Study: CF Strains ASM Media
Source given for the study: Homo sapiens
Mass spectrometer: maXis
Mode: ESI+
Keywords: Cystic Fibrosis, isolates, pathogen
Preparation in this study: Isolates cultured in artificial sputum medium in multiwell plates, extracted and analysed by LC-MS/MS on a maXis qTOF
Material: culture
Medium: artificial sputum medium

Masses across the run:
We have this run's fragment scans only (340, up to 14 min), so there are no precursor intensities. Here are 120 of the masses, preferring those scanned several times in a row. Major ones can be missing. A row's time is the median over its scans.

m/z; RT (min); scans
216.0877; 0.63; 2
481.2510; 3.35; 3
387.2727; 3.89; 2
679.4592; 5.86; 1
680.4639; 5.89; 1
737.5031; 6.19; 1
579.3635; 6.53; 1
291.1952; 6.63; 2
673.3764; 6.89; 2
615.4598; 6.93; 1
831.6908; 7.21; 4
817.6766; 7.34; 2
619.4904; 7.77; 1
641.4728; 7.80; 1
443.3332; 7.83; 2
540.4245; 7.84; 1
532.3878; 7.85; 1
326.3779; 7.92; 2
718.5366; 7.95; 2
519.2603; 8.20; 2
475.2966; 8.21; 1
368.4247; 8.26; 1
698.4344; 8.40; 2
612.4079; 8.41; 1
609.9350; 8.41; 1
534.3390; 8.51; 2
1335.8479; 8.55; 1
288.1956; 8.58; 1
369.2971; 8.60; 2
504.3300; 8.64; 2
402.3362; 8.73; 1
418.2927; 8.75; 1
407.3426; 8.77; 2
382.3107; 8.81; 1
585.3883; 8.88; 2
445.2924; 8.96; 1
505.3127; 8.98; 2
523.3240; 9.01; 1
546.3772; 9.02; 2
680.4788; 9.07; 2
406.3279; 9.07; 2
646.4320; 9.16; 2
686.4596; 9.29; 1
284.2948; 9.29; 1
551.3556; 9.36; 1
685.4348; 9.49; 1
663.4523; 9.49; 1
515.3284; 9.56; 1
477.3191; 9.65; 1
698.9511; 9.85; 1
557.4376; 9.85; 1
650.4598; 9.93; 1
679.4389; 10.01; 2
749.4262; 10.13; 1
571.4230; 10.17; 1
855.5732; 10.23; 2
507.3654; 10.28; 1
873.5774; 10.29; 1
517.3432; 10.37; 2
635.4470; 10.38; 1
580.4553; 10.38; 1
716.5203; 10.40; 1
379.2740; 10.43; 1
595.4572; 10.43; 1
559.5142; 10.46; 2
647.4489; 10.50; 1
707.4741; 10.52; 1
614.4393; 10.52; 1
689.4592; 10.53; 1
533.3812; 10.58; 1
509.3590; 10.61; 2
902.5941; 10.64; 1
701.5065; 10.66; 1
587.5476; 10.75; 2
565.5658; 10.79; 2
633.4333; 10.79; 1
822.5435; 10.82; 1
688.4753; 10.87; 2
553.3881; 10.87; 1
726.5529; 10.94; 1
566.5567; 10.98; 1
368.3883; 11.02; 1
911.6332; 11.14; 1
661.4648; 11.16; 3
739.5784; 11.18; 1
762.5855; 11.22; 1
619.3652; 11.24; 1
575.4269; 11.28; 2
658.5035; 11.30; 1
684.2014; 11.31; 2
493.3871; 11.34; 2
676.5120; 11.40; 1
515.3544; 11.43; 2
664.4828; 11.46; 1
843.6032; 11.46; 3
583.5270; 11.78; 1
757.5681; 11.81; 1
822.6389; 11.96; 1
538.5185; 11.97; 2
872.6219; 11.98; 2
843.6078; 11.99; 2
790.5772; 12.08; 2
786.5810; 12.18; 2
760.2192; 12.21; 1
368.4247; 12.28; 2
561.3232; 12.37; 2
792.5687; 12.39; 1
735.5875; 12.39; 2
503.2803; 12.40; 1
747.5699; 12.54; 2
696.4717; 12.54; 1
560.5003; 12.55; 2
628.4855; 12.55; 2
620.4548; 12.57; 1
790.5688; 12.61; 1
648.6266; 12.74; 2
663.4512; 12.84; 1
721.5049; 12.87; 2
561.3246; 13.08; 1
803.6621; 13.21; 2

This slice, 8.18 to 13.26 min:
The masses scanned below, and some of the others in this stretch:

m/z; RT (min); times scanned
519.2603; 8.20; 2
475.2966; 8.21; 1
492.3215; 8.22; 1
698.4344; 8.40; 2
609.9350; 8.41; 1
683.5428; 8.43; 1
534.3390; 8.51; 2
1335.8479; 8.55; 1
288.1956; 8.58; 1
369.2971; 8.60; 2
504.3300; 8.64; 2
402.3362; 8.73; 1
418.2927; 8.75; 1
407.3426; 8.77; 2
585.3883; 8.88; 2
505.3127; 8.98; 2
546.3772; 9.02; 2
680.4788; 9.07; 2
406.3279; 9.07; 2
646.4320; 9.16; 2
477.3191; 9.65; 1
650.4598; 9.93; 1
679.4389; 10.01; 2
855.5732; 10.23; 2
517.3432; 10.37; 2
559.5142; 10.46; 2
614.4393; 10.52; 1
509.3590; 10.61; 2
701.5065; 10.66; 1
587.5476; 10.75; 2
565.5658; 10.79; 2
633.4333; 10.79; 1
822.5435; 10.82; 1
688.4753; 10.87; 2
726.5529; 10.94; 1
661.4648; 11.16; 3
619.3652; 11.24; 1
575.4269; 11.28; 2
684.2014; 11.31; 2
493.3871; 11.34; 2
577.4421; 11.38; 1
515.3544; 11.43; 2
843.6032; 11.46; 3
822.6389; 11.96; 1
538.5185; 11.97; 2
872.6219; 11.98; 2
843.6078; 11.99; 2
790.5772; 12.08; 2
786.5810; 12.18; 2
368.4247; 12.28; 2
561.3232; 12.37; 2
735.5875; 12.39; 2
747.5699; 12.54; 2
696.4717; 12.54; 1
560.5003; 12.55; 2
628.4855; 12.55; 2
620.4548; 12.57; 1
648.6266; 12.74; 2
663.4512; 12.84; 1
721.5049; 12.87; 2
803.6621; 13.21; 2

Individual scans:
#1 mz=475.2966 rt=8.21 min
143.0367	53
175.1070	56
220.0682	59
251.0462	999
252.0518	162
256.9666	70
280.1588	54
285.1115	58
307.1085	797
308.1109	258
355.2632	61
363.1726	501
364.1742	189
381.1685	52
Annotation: Ion C28H44O4P+, likely [M+H]+ of C28H43O4P; structure open. Confidence 0.85. Likely class: Organic phosphoric acids and derivatives.
Annotated peaks: 363.1726 = C20H28O4P+; 307.1085 = C16H20O4P+; 251.0462 = C12H12O4P+

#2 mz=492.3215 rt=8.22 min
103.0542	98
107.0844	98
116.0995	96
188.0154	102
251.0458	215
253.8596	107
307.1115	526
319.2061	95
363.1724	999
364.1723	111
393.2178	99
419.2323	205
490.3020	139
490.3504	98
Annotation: Comes out with scan 1, and the two masses fit one molecule, C28H43O4P, as [M+H]+ there and [M+NH4]+ here. Going by this scan only: Tentative composition C30H42N3O3+. Confidence 0.54.
Annotated peaks: 419.2323 = C26H31N2O3+ (loss of C4H11N); 393.2178 = C24H29N2O3+ (loss of C6H13N); 363.1724 = C22H23N2O3+; 319.2061 = C23H27O+; 107.0844 = C8H11+; 103.0542 = C8H7+

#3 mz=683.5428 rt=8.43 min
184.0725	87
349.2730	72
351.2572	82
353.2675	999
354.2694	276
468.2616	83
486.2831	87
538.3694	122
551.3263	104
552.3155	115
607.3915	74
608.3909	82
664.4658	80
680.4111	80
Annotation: Ion formula C38H76NaO8+; adduct and structure open. This scan alone may not settle the call. Confidence 0.91.

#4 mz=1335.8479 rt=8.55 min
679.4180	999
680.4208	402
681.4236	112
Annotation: Tentative composition C78H120NaO16+. Another ion of the same compound would help confirm this. Some main peaks are unassigned, so the spectrum may be mixed.

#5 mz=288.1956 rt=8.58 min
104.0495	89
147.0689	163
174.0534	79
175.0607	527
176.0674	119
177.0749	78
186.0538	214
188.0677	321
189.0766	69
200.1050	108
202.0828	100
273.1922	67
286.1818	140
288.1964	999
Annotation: Ion formula C18H26NO2+; adduct and structure open. Some main peaks are unassigned, so the spectrum may be mixed.

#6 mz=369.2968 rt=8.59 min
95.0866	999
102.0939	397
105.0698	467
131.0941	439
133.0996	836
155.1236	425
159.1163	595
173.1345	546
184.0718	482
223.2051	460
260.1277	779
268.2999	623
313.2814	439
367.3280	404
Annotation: Low-mass fragments fit 105.0698 C8H9+, 95.0866 C7H11+. No confident formula. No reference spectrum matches.

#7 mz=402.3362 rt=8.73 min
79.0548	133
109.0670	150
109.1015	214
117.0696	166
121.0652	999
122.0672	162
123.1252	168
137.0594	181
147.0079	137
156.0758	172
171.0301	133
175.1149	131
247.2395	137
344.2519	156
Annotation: Ion C26H44NO2+, likely [M+H]+ of C26H43NO2; structure open.

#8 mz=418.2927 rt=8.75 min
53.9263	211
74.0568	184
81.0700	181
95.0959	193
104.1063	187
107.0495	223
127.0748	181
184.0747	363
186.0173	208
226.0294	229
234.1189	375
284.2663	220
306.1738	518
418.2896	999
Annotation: Low-mass fragments fit 104.1063 C5H14NO+, 81.0700 C6H9+. Possible markers: 104.1063 (choline). No confident formula. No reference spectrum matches.

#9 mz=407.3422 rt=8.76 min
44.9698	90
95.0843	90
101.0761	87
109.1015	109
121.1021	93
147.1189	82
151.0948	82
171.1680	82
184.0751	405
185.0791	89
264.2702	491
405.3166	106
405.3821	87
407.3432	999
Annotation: Low-mass fragments fit 121.1021 C9H13+, 109.1015 C8H13+. No confident formula. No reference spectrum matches.

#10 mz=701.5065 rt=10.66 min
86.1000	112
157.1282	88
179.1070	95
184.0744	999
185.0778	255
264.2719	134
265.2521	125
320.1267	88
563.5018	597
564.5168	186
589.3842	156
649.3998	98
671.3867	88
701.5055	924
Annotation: No confident formula. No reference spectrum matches.

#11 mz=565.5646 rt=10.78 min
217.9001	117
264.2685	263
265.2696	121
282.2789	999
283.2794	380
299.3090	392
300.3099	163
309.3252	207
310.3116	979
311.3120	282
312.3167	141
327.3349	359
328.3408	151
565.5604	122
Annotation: Tentatively N-[2-(hexadecanoylamino)ethyl]octadecanamide, CCCCCCCCCCCCCCCCCC(=O)NCCNC(=O)CCCCCCCCCCCCCCC or a related isomer (C36H72N2O2, [M+H]+). This scan alone may not settle the call. Confidence 0.69.
Annotated peaks: 565.5604 = precursor; 327.3349 = C20H43N2O+; 310.3116 = C20H40NO+; 309.3252 = C20H41N2+; 282.2789 = C18H36NO+; 264.2685 = C18H34N+

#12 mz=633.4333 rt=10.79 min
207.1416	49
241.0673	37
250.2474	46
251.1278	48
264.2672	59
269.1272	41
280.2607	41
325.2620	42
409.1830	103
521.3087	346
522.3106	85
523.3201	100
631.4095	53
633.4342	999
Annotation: No confident formula. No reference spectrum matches.

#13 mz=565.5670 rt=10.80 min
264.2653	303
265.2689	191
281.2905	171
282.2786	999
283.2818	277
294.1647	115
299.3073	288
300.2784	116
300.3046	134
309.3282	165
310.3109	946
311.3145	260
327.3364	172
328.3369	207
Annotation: Tentative composition C36H73N2O2+. Confidence 0.57.
Annotated peaks: 327.3364 = C20H43N2O+; 310.3109 = C20H40NO+; 309.3282 = C20H41N2+; 299.3073 = C18H39N2O+; 282.2786 = C18H36NO+
Structure candidates for C36H72N2O2 [M+H]+, most likely first: 0.29 N-[2-(hexadecanoylamino)ethyl]octadecanamide, CCCCCCCCCCCCCCCCCC(=O)NCCNC(=O)CCCCCCCCCCCCCCC; 0.05 N-[4-(hexadecanoylamino)butyl]hexadecanamide, CCCCCCCCCCCCCCCC(=O)NCCCCNC(=O)CCCCCCCCCCCCCCC; 0.66 none of these

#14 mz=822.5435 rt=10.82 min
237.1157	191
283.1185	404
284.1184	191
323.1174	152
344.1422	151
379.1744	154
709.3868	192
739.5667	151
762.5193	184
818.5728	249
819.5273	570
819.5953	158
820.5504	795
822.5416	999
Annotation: Neutral losses: C2H4O2 to 762.5193. No confident formula. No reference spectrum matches.

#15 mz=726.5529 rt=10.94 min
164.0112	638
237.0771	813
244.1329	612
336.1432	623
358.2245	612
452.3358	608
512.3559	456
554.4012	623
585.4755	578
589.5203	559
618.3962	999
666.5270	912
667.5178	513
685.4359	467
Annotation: Tentative composition C41H76NO9+. Confidence 0.66.
Annotated peaks: 667.5178 = C39H71O8+ (loss of C2H5NO); 666.5270 = C39H72NO7+ (loss of C2H4O2); 589.5203 = C38H69O4+; 585.4755 = C34H65O7+; 554.4012 = C31H56NO7+; 512.3559 = C28H50NO7+; 452.3358 = C26H46NO5+; 358.2245 = C18H32NO6+; 336.1432 = C17H22NO6+; 244.1329 = C15H18NO2+; 237.0771 = C12H13O5+

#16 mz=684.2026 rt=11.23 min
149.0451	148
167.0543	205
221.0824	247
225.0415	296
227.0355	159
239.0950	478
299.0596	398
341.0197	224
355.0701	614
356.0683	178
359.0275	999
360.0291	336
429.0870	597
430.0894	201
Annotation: Reads as siloxane background ion. Confidence 0.95.

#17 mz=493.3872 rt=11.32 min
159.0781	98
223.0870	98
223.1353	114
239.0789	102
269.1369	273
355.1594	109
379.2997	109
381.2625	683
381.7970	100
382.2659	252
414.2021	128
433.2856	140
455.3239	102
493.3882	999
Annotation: Tentative composition C28H54NaO5+. This scan alone may not settle the call.

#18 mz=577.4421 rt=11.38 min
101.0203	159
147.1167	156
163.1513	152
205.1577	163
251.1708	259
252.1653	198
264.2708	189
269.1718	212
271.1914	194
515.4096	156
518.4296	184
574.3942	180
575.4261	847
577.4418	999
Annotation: Tentative composition C35H61O6+. This scan alone may not settle the call.

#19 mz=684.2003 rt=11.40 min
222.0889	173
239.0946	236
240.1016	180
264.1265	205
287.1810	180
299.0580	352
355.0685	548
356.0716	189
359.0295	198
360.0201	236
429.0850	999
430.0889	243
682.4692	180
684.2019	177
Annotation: Reads as siloxane background ion. This scan alone may not settle the call. Confidence 0.93.

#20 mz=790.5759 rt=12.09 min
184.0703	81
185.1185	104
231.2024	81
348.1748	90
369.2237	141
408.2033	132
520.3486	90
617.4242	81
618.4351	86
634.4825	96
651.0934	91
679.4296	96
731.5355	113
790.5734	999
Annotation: Tentatively the lipid PC O-38:7 (C46H80NO7P, [M+H]+).

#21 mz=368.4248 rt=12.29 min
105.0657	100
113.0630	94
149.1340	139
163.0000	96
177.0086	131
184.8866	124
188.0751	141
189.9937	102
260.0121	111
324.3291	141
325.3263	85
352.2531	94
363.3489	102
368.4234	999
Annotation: Tentative composition C25H54N+. This scan alone may not settle the call. Some main peaks are unassigned, so the spectrum may be mixed.

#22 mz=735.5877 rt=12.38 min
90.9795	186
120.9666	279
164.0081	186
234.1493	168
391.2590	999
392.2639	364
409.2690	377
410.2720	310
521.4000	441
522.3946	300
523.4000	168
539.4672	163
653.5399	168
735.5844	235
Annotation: Tentative composition C43H79N2O7+. Confidence 0.50.
Annotated peaks: 735.5844 = precursor; 653.5399 = C39H73O7+ (loss of C4H6N2); 539.4672 = C33H63O5+; 523.4000 = C31H55O6+; 409.2690 = C22H37N2O5+; 391.2590 = C22H35N2O4+; 234.1493 = C14H20NO2+

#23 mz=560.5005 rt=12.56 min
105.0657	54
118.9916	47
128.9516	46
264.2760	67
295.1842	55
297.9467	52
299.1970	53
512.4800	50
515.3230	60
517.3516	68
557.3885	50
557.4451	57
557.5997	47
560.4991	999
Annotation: Ion formula C34H67NNaO3+; adduct and structure open. Another ion of the same compound would help confirm this.

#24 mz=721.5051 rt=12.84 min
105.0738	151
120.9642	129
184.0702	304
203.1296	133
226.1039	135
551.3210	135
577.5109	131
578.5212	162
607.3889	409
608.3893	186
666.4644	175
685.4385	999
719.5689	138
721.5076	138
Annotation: Tentative composition C44H70N2O4P+. Another ion of the same compound would help confirm this. Some main peaks are unassigned, so the spectrum may be mixed.

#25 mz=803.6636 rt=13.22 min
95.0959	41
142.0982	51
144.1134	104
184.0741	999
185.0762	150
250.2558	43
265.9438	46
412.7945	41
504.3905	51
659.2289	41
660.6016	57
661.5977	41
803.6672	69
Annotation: Tentative composition C45H92N2O7P+. Confidence 0.78.
Annotated peaks: 803.6672 = precursor; 184.0741 = C5H15NO4P+

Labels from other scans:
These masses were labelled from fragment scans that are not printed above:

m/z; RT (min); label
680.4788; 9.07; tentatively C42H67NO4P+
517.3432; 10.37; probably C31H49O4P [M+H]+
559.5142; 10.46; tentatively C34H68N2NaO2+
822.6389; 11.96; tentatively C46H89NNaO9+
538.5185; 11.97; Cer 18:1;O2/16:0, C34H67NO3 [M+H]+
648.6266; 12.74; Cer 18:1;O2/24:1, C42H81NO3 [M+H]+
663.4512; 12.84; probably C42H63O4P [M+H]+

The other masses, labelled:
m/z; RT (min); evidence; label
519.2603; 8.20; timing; probably [M+2Na-H]+ of the molecule that gives 475.2966 (C28H43O4P)
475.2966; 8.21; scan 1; probably C28H43O4P [M+H]+
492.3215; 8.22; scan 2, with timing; tentatively C30H42N3O3+, though it may just be [M+NH4]+ of the molecule that gives 475.2966 (C28H43O4P)
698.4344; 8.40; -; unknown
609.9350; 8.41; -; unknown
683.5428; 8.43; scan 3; probably C38H76NaO8+
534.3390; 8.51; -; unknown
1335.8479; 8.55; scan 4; tentatively C78H120NaO16+ (the spectrum may be mixed)
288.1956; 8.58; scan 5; probably C18H26NO2+ (the spectrum may be mixed)
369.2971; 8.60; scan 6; unknown
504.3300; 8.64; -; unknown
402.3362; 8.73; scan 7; probably C26H43NO2 [M+H]+
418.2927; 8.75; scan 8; unknown
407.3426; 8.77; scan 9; unknown
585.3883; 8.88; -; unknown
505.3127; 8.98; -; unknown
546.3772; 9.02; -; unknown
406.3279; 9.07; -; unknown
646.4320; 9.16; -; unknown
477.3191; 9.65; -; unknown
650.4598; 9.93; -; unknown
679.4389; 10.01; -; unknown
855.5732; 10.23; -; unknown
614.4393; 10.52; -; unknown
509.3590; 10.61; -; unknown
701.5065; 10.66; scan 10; unknown
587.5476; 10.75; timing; probably [M+Na]+ of the molecule that gives 565.5658 (tentatively N-[2-(hexadecanoylamino)ethyl]octadecanamide or an isomer), usually a lab contaminant
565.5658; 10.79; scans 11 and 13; tentatively N-[2-(hexadecanoylamino)ethyl]octadecanamide or an isomer, C36H72N2O2 [M+H]+, usually a lab contaminant
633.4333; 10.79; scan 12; unknown
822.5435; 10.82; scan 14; unknown
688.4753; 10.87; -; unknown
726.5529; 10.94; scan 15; tentatively C41H76NO9+
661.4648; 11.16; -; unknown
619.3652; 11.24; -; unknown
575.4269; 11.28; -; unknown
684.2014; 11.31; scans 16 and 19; probably a siloxane background ion
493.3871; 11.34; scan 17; tentatively C28H54NaO5+
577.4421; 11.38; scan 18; tentatively C35H61O6+
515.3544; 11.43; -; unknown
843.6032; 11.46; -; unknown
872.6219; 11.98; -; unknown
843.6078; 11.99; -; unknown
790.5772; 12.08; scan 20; tentatively PC O-38:7, C46H80NO7P [M+H]+
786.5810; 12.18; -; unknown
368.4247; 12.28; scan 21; tentatively C25H54N+ (the spectrum may be mixed)
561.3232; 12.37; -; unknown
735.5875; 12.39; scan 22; tentatively C43H79N2O7+
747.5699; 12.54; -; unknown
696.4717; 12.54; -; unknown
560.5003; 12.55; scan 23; probably C34H67NNaO3+
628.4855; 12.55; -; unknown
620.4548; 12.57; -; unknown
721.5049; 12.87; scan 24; tentatively C44H70N2O4P+ (the spectrum may be mixed)
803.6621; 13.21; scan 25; tentatively C45H92N2O7P+

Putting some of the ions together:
- At 8.21 min, 2 masses probably come from one molecule, C28H43O4P: 475.2966 [M+H]+ and 519.2603 [M+2Na-H]+.
- At 10.79 min, 2 masses probably come from one molecule, tentatively N-[2-(hexadecanoylamino)ethyl]octadecanamide or an isomer (C36H72N2O2), usually a lab contaminant: 565.5658 [M+H]+ and 587.5476 [M+Na]+.